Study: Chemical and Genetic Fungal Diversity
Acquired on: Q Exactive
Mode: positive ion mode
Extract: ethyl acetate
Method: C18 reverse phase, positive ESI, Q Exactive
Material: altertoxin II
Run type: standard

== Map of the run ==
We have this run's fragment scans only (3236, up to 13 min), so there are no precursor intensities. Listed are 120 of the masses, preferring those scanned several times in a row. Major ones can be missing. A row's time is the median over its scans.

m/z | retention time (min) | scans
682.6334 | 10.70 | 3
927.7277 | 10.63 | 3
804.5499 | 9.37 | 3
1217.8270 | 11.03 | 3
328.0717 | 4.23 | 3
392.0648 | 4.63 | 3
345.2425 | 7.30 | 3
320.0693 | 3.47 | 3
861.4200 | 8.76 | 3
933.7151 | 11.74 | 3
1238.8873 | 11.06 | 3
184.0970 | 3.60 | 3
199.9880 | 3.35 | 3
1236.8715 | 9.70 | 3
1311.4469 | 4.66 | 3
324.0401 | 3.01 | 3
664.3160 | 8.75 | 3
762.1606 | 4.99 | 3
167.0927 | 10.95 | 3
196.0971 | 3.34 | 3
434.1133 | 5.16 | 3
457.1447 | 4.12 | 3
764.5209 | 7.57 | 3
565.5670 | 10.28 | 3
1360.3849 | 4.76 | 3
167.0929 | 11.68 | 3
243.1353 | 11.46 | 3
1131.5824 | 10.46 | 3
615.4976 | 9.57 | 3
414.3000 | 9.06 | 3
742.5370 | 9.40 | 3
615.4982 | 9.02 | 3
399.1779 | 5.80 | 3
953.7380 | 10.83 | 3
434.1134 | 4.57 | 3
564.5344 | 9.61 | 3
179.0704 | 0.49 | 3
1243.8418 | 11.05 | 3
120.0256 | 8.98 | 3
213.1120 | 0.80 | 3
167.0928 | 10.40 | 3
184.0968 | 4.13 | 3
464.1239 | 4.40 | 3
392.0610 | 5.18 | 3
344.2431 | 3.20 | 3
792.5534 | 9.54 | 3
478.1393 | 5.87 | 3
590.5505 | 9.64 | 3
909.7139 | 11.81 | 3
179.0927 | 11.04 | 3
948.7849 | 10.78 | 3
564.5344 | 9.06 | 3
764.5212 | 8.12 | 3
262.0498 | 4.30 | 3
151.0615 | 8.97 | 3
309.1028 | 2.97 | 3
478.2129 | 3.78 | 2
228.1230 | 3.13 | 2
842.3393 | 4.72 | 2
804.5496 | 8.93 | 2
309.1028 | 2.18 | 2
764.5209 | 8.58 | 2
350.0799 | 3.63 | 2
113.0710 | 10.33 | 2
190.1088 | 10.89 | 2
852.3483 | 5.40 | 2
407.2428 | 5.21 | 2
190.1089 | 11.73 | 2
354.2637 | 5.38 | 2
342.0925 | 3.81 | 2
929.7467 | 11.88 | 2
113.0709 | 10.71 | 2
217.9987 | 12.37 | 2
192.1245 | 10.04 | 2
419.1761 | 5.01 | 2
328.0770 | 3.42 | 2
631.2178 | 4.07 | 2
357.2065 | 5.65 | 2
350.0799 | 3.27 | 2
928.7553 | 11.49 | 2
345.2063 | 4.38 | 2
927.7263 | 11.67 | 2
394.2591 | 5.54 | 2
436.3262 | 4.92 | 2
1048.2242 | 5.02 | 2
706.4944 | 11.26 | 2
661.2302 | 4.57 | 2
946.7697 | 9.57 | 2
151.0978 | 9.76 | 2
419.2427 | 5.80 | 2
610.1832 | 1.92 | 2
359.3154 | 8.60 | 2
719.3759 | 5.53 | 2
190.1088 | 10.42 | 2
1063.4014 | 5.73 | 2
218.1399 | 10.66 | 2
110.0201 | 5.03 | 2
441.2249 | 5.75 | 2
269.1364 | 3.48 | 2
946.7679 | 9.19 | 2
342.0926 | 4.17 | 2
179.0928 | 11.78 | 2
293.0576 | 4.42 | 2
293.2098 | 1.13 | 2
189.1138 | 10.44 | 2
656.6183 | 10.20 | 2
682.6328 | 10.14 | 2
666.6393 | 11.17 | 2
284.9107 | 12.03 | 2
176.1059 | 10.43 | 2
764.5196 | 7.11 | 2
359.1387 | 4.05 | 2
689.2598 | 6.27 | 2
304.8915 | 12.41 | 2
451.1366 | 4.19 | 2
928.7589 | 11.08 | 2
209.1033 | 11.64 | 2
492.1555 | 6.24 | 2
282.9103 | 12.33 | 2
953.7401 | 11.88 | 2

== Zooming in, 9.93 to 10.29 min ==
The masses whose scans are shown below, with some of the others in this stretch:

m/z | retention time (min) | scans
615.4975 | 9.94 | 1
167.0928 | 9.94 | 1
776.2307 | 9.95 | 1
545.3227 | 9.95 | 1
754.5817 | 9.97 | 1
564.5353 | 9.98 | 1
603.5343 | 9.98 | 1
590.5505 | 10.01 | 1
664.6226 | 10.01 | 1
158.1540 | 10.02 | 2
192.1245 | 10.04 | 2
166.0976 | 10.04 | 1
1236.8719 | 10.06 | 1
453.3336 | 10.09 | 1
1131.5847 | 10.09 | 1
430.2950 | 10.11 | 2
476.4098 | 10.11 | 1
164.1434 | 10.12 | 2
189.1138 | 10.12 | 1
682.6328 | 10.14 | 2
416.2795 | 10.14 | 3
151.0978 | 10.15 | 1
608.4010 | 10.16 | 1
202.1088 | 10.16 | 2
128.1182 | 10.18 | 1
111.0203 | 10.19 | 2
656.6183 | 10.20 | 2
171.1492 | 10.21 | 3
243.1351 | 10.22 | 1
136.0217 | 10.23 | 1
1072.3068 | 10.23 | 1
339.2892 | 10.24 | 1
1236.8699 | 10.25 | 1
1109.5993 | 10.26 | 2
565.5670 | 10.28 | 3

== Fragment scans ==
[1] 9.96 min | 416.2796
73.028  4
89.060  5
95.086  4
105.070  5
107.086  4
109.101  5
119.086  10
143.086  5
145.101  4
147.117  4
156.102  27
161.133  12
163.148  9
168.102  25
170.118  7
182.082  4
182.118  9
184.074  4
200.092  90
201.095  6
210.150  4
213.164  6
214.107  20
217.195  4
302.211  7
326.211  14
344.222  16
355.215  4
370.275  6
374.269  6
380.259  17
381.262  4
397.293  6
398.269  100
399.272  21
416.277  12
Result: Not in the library, but it fragments like a known compound (CCC(C)c1c(O)c(C(=O)C2C3C(C)CC(C)CC3C=CC2C2(C)OC2C)c(O)n1C) offset by -14.0157 = -CH2. So [M+H]+ of C25H37NO4. Likely change: one CH2 fewer (demethylated form or lower homolog). The link is tentative.
Annotated peaks: 416.277 = C25H38NO4+ precursor; 398.269 = C25H36NO3+ (loss of H2O); 380.259 = C25H34NO2+ (loss of 2 H2O); 374.269 = C23H36NO3+ (loss of C2H2O); 370.275 = C24H36NO2+ (loss of CH2O2); 344.222 = C21H30NO3+ (loss of C4H8O); 326.211 = C21H28NO2+ (loss of C4H10O2); 302.211 = C19H28NO2+ (loss of C6H10O2); 217.195 = C16H25+ (loss of C9H13NO4); 214.107 = C10H16NO4+; 213.164 = C16H21+; 210.150 = C12H20NO2+; 200.092 = C9H14NO4+; 182.118 = C10H16NO2+; 182.082 = C9H12NO3+; 170.118 = C9H16NO2+; 168.102 = C9H14NO2+; 163.148 = C12H19+; 161.133 = C12H17+; 156.102 = C8H14NO2+; 147.117 = C11H15+; 145.101 = C11H13+; 143.086 = C11H11+; 119.086 = C9H11+; 109.101 = C8H13+; 107.086 = C8H11+; 105.070 = C8H9+; 95.086 = C7H11+

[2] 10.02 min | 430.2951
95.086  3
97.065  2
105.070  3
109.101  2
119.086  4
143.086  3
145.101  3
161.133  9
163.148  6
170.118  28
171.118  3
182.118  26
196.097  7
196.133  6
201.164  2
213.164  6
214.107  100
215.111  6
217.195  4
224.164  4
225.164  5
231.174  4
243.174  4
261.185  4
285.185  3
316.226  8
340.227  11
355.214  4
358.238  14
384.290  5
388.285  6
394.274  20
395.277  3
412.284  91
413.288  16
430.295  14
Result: [M+H]+ of C26H39NO4; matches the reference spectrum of CCC(C)c1c(O)c(C(=O)C2C3C(C)CC(C)CC3C=CC2C2(C)OC2C)c(O)n1C.
Annotated peaks: 430.295 = C26H40NO4+ precursor; 412.284 = C26H38NO3+ (loss of H2O); 394.274 = C26H36NO2+ (loss of 2 H2O); 388.285 = C24H38NO3+ (loss of C2H2O); 384.290 = C25H38NO2+ (loss of CH2O2); 358.238 = C22H32NO3+ from *C1C=CC2CC(C)CC(C)C2C1C(=O)c1c(O)c(C(C)CC)n(C)c1O; 340.227 = C22H30NO2+ (loss of C4H10O2); 316.226 = C20H30NO2+ (loss of C6H10O2); 285.185 = C19H25O2+ (loss of C7H15NO2); 261.185 = C17H25O2+ from *C(=O)C1C2C(C)CC(C)CC2C=CC1C1(C)OC1C; 243.174 = C17H23O+ (loss of C9H17NO3); 231.174 = C16H23O+ (loss of C10H17NO3); 225.164 = C17H21+; 224.164 = C13H22NO2+; 217.195 = C16H25+; 214.107 = C10H16NO4+; 213.164 = C16H21+; 201.164 = C15H21+; 196.133 = C11H18NO2+; 196.097 = C10H14NO3+ from *C(=O)c1c(O)c(C(C)CC)n(C)c1O; 182.118 = C10H16NO2+; 171.118 = C13H15+; 170.118 = C9H16NO2+ from *c1c(O)c(C(C)CC)n(C)c1O; 163.148 = C12H19+; 161.133 = C12H17+; 145.101 = C11H13+; 143.086 = C11H11+; 119.086 = C9H11+; 109.101 = C8H13+; 105.070 = C8H9+; 97.065 = C6H9O+; 95.086 = C7H11+

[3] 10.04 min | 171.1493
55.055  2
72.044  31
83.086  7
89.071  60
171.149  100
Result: C9H19N2O+; most likely C9H18N2O as [M+H]+. No structure assigned. Estimated probability 0.90.
Candidates for C9H18N2O [M+H]+, with the chance of each: 3-Cyclohexyl-1,1-dimethylurea, CN(C)C(=O)NC1CCCCC1: 0.28; other: 0.72
Annotated peaks: 171.149 = C9H19N2O+ precursor; 89.071 = C3H9N2O+ (loss of C6H10); 83.086 = C6H11+ (loss of C3H8N2O); 72.044 = C3H6NO+ (loss of C6H13N)

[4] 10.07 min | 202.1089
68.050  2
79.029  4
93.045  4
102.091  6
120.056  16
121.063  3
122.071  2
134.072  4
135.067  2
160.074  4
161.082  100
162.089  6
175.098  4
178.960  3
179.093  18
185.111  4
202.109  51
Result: Composition C10H12N5+; not identified further. Estimated probability 0.99.
Annotated peaks: 202.109 = C10H12N5+ precursor; 175.098 = C9H11N4+ (loss of HCN); 161.082 = C8H9N4+ (loss of C2H3N); 120.056 = C6H6N3+ (loss of C4H6N2); 93.045 = C5H5N2+ (loss of C5H7N3)

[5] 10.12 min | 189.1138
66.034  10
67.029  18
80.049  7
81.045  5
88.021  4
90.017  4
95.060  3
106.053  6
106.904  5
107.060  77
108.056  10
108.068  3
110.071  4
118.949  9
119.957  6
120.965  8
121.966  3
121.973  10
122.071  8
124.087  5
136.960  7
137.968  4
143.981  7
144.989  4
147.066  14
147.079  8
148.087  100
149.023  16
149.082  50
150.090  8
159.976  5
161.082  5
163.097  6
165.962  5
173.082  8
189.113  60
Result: Composition C10H13N4+; not identified further. Estimated probability 0.97.
Annotated peaks: 189.113 = C10H13N4+ precursor; 173.082 = C9H9N4+ (loss of CH4); 163.097 = C8H11N4+ (loss of C2H2); 161.082 = C8H9N4+ (loss of C2H4); 149.082 = C7H9N4+ (loss of C3H4); 148.087 = C8H10N3+ (loss of C2H3N); 147.066 = C7H7N4+ (loss of C3H6); 124.087 = C6H10N3+ (loss of C4H3N); 122.071 = C6H8N3+ (loss of C4H5N); 108.056 = C5H6N3+ (loss of C5H7N); 107.060 = C6H7N2+ (loss of C4H6N2); 81.045 = C4H5N2+ (loss of C6H8N2); 80.049 = C5H6N+ (loss of C5H7N3); 67.029 = C3H3N2+ (loss of C7H10N2); 66.034 = C4H4N+ (loss of C6H9N3)

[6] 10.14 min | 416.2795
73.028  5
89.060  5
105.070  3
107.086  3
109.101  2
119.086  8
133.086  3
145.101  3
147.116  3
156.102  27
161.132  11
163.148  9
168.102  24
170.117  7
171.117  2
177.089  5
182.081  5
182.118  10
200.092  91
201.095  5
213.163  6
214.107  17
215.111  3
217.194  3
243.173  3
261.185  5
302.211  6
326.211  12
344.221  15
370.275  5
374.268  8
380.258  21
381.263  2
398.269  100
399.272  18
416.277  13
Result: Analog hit: a known compound | CCC(C)c1c(O)c(C(=O)C2C3C(C)CC(C)CC3C=CC2C2(C)OC2C)c(O)n1C | [M+H]+ | delta -14.0157 | -CH2. Ion C25H38NO4+, neutral C25H37NO4. Probably one CH2 fewer (demethylated form or lower homolog); the site is not known. The scaffold is a hypothesis.
Annotated peaks: 416.277 = C25H38NO4+ precursor; 398.269 = C25H36NO3+ (loss of H2O); 380.258 = C25H34NO2+ (loss of 2 H2O); 374.268 = C23H36NO3+ (loss of C2H2O); 370.275 = C24H36NO2+ (loss of CH2O2); 344.221 = C21H30NO3+ (loss of C4H8O); 326.211 = C21H28NO2+ (loss of C4H10O2); 302.211 = C19H28NO2+ (loss of C6H10O2); 261.185 = C17H25O2+ (loss of C8H13NO2); 217.194 = C16H25+ (loss of C9H13NO4); 214.107 = C10H16NO4+; 213.163 = C16H21+; 200.092 = C9H14NO4+; 182.118 = C10H16NO2+; 182.081 = C9H12NO3+; 171.117 = C13H15+; 170.117 = C9H16NO2+; 168.102 = C9H14NO2+; 163.148 = C12H19+; 161.132 = C12H17+; 156.102 = C8H14NO2+; 147.116 = C11H15+; 145.101 = C11H13+; 119.086 = C9H11+; 109.101 = C8H13+; 107.086 = C8H11+; 105.070 = C8H9+

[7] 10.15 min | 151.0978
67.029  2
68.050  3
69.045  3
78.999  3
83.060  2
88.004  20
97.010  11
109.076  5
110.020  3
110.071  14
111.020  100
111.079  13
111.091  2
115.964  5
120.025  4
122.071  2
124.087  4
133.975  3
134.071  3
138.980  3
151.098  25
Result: Best ion formula, uncertain: C7H11N4+. Some main peaks are unassigned, so the spectrum may be mixed.

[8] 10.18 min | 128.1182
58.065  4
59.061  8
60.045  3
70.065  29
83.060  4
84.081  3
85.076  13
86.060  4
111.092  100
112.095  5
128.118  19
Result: Composition C6H14N3+; not identified further. Estimated probability 1.00.
Candidates for C6H13N3 [M+H]+, with the chance of each: 2-(2-methyl-4,5-dihydroimidazol-1-yl)ethanamine, CC1=NCCN1CCN: 0.10; other: 0.90
Annotated peaks: 128.118 = C6H14N3+ precursor; 111.092 = C6H11N2+ (loss of NH3); 85.076 = C4H9N2+ (loss of C2H5N); 70.065 = C4H8N+ (loss of C2H6N2); 59.061 = C2H7N2+ (loss of C4H7N)

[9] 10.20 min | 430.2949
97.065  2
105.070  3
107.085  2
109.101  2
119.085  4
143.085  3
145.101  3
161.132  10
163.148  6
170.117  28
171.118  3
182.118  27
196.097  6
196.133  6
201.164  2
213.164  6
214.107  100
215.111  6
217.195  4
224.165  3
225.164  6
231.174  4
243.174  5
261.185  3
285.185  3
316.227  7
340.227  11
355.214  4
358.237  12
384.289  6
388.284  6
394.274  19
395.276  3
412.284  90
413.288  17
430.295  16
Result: C26H39NO4, [M+H]+, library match (level 2). SMILES CCC(C)c1c(O)c(C(=O)C2C3C(C)CC(C)CC3C=CC2C2(C)OC2C)c(O)n1C.
Annotated peaks: 430.295 = C26H40NO4+ precursor; 412.284 = C26H38NO3+ (loss of H2O); 394.274 = C26H36NO2+ (loss of 2 H2O); 388.284 = C24H38NO3+ (loss of C2H2O); 384.289 = C25H38NO2+ (loss of CH2O2); 358.237 = C22H32NO3+ from *C1C=CC2CC(C)CC(C)C2C1C(=O)c1c(O)c(C(C)CC)n(C)c1O; 340.227 = C22H30NO2+ (loss of C4H10O2); 316.227 = C20H30NO2+ (loss of C6H10O2); 285.185 = C19H25O2+ (loss of C7H15NO2); 261.185 = C17H25O2+ from *C(=O)C1C2C(C)CC(C)CC2C=CC1C1(C)OC1C; 243.174 = C17H23O+ (loss of C9H17NO3); 231.174 = C16H23O+ (loss of C10H17NO3); 225.164 = C17H21+; 224.165 = C13H22NO2+; 217.195 = C16H25+; 214.107 = C10H16NO4+; 213.164 = C16H21+; 201.164 = C15H21+; 196.133 = C11H18NO2+; 196.097 = C10H14NO3+ from *C(=O)c1c(O)c(C(C)CC)n(C)c1O; 182.118 = C10H16NO2+; 171.118 = C13H15+; 170.117 = C9H16NO2+ from *c1c(O)c(C(C)CC)n(C)c1O; 163.148 = C12H19+; 161.132 = C12H17+; 145.101 = C11H13+; 143.085 = C11H11+; 119.085 = C9H11+; 109.101 = C8H13+; 107.085 = C8H11+; 105.070 = C8H9+; 97.065 = C6H9O+

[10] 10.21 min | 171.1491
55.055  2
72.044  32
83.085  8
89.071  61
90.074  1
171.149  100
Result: C9H19N2O+; most likely C9H18N2O as [M+H]+. No structure assigned. Estimated probability 0.90.
Candidates for C9H18N2O [M+H]+, with the chance of each: 3-Cyclohexyl-1,1-dimethylurea, CN(C)C(=O)NC1CCCCC1: 0.28; other: 0.72
Annotated peaks: 171.149 = C9H19N2O+ precursor; 89.071 = C3H9N2O+ (loss of C6H10); 83.085 = C6H11+ (loss of C3H8N2O); 72.044 = C3H6NO+ (loss of C6H13N)

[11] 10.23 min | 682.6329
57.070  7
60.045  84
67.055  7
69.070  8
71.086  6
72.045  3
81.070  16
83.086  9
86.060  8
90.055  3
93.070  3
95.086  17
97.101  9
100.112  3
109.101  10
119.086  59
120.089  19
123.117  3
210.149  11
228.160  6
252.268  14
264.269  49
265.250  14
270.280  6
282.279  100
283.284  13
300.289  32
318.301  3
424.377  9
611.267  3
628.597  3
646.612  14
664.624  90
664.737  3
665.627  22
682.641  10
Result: C42H84NO5+; most likely C42H83NO5 as [M+H]+. No structure assigned. Estimated probability 0.92.
Annotated peaks: 682.641 = C42H84NO5+ precursor; 664.624 = C42H82NO4+ (loss of H2O); 646.612 = C42H80NO3+ (loss of 2 H2O); 424.377 = C26H50NO3+; 300.289 = C18H38NO2+; 282.279 = C18H36NO+; 270.280 = C17H36NO+; 264.269 = C18H34N+; 252.268 = C17H34N+; 228.160 = C12H22NO3+; 210.149 = C12H20NO2+; 119.086 = C9H11+; 109.101 = C8H13+; 97.101 = C7H13+; 95.086 = C7H11+; 86.060 = C4H8NO+; 83.086 = C6H11+; 81.070 = C6H9+; 71.086 = C5H11+; 69.070 = C5H9+; 67.055 = C5H7+; 60.045 = C2H6NO+; 57.070 = C4H9+

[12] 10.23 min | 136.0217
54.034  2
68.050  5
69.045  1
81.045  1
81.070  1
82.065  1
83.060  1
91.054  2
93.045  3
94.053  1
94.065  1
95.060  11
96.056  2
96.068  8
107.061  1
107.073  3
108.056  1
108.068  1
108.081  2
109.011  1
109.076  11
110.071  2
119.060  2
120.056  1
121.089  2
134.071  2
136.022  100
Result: Best ion formula, uncertain: C7H6NS+. This spectrum alone may not be enough to confirm it.

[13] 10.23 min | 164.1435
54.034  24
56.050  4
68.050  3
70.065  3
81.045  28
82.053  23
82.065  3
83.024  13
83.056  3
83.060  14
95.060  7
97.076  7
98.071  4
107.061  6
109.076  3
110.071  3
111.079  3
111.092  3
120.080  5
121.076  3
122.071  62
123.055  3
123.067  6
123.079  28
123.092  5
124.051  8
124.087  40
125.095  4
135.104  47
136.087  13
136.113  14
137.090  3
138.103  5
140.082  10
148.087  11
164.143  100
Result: Best ion formula, uncertain: C11H18N+.

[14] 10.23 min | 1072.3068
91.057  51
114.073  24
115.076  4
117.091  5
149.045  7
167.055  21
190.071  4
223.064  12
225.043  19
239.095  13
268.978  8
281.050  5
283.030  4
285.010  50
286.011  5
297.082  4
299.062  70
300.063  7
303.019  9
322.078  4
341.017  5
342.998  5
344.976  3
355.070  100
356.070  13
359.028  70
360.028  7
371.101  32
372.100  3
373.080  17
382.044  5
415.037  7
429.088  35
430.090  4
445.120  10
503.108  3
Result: Likely siloxane background ion. Estimated probability 0.95.

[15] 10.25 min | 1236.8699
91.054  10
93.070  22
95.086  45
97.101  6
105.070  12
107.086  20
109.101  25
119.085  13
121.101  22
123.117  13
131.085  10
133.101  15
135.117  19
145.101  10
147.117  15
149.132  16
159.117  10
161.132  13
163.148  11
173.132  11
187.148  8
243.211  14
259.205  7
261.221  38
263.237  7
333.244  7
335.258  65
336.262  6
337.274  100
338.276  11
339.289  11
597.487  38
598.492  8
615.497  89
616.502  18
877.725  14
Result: By mass alone: 173.132 C13H17+, 163.148 C12H19+, 161.132 C12H17+, 159.117 C12H15+, 149.132 C11H17+, 147.117 C11H15+, 145.101 C11H13+, 135.117 C10H15+, 133.101 C10H13+, 131.085 C10H11+, 123.117 C9H15+, 121.101 C9H13+, 119.085 C9H11+, 109.101 C8H13+, 107.086 C8H11+, 105.070 C8H9+, 97.101 C7H13+, 95.086 C7H11+, 93.070 C7H9+, 91.054 C7H7+.

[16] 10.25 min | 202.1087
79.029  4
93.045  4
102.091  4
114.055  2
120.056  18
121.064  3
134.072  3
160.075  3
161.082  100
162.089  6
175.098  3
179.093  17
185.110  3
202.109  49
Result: Composition C10H12N5+; not identified further. Estimated probability 0.99.
Annotated peaks: 202.109 = C10H12N5+ precursor; 161.082 = C8H9N4+ (loss of C2H3N); 120.056 = C6H6N3+ (loss of C4H6N2); 79.029 = C4H3N2+ (loss of C6H9N3)

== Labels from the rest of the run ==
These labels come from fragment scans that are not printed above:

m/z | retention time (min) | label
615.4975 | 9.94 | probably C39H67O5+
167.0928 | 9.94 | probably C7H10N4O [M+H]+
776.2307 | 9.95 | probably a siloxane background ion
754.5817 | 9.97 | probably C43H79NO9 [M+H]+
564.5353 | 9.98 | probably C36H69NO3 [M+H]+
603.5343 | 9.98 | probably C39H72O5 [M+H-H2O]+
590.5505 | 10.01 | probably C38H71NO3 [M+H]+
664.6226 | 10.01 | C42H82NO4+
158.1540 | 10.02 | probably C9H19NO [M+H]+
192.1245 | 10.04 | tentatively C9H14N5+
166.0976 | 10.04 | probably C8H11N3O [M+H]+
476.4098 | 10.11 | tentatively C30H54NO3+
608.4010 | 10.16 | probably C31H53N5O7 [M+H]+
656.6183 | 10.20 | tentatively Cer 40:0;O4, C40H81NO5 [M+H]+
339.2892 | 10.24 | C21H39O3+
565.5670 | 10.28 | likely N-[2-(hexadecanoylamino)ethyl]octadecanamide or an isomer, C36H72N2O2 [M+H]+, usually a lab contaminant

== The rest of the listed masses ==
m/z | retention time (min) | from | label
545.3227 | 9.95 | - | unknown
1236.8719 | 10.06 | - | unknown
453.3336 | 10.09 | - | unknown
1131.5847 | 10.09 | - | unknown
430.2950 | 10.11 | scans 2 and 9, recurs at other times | putatively CCC(C)c1c(O)c(C(=O)C2C3C(C)CC(C)CC3C=CC2C2(C)OC2C)c(O)n1C, C26H39NO4 [M+H]+ (perhaps background, or a peak's tail)
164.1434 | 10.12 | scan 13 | tentatively C11H18N+
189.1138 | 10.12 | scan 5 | C10H13N4+
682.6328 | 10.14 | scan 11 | probably C42H83NO5 [M+H]+
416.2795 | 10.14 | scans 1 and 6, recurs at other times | probably C25H37NO4 [M+H]+ (perhaps background, or a peak's tail)
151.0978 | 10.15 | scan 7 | tentatively C7H11N4+ (the spectrum may be mixed)
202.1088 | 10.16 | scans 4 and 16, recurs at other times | C10H12N5+ (perhaps background, or a peak's tail)
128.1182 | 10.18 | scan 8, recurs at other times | C6H14N3+ (perhaps background, or a peak's tail)
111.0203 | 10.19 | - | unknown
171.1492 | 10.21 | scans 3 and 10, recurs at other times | probably C9H18N2O [M+H]+ (perhaps background, or a peak's tail)
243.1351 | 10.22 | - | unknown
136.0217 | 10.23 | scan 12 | tentatively C7H6NS+
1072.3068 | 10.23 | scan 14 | probably a siloxane background ion
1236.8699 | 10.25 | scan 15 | unknown
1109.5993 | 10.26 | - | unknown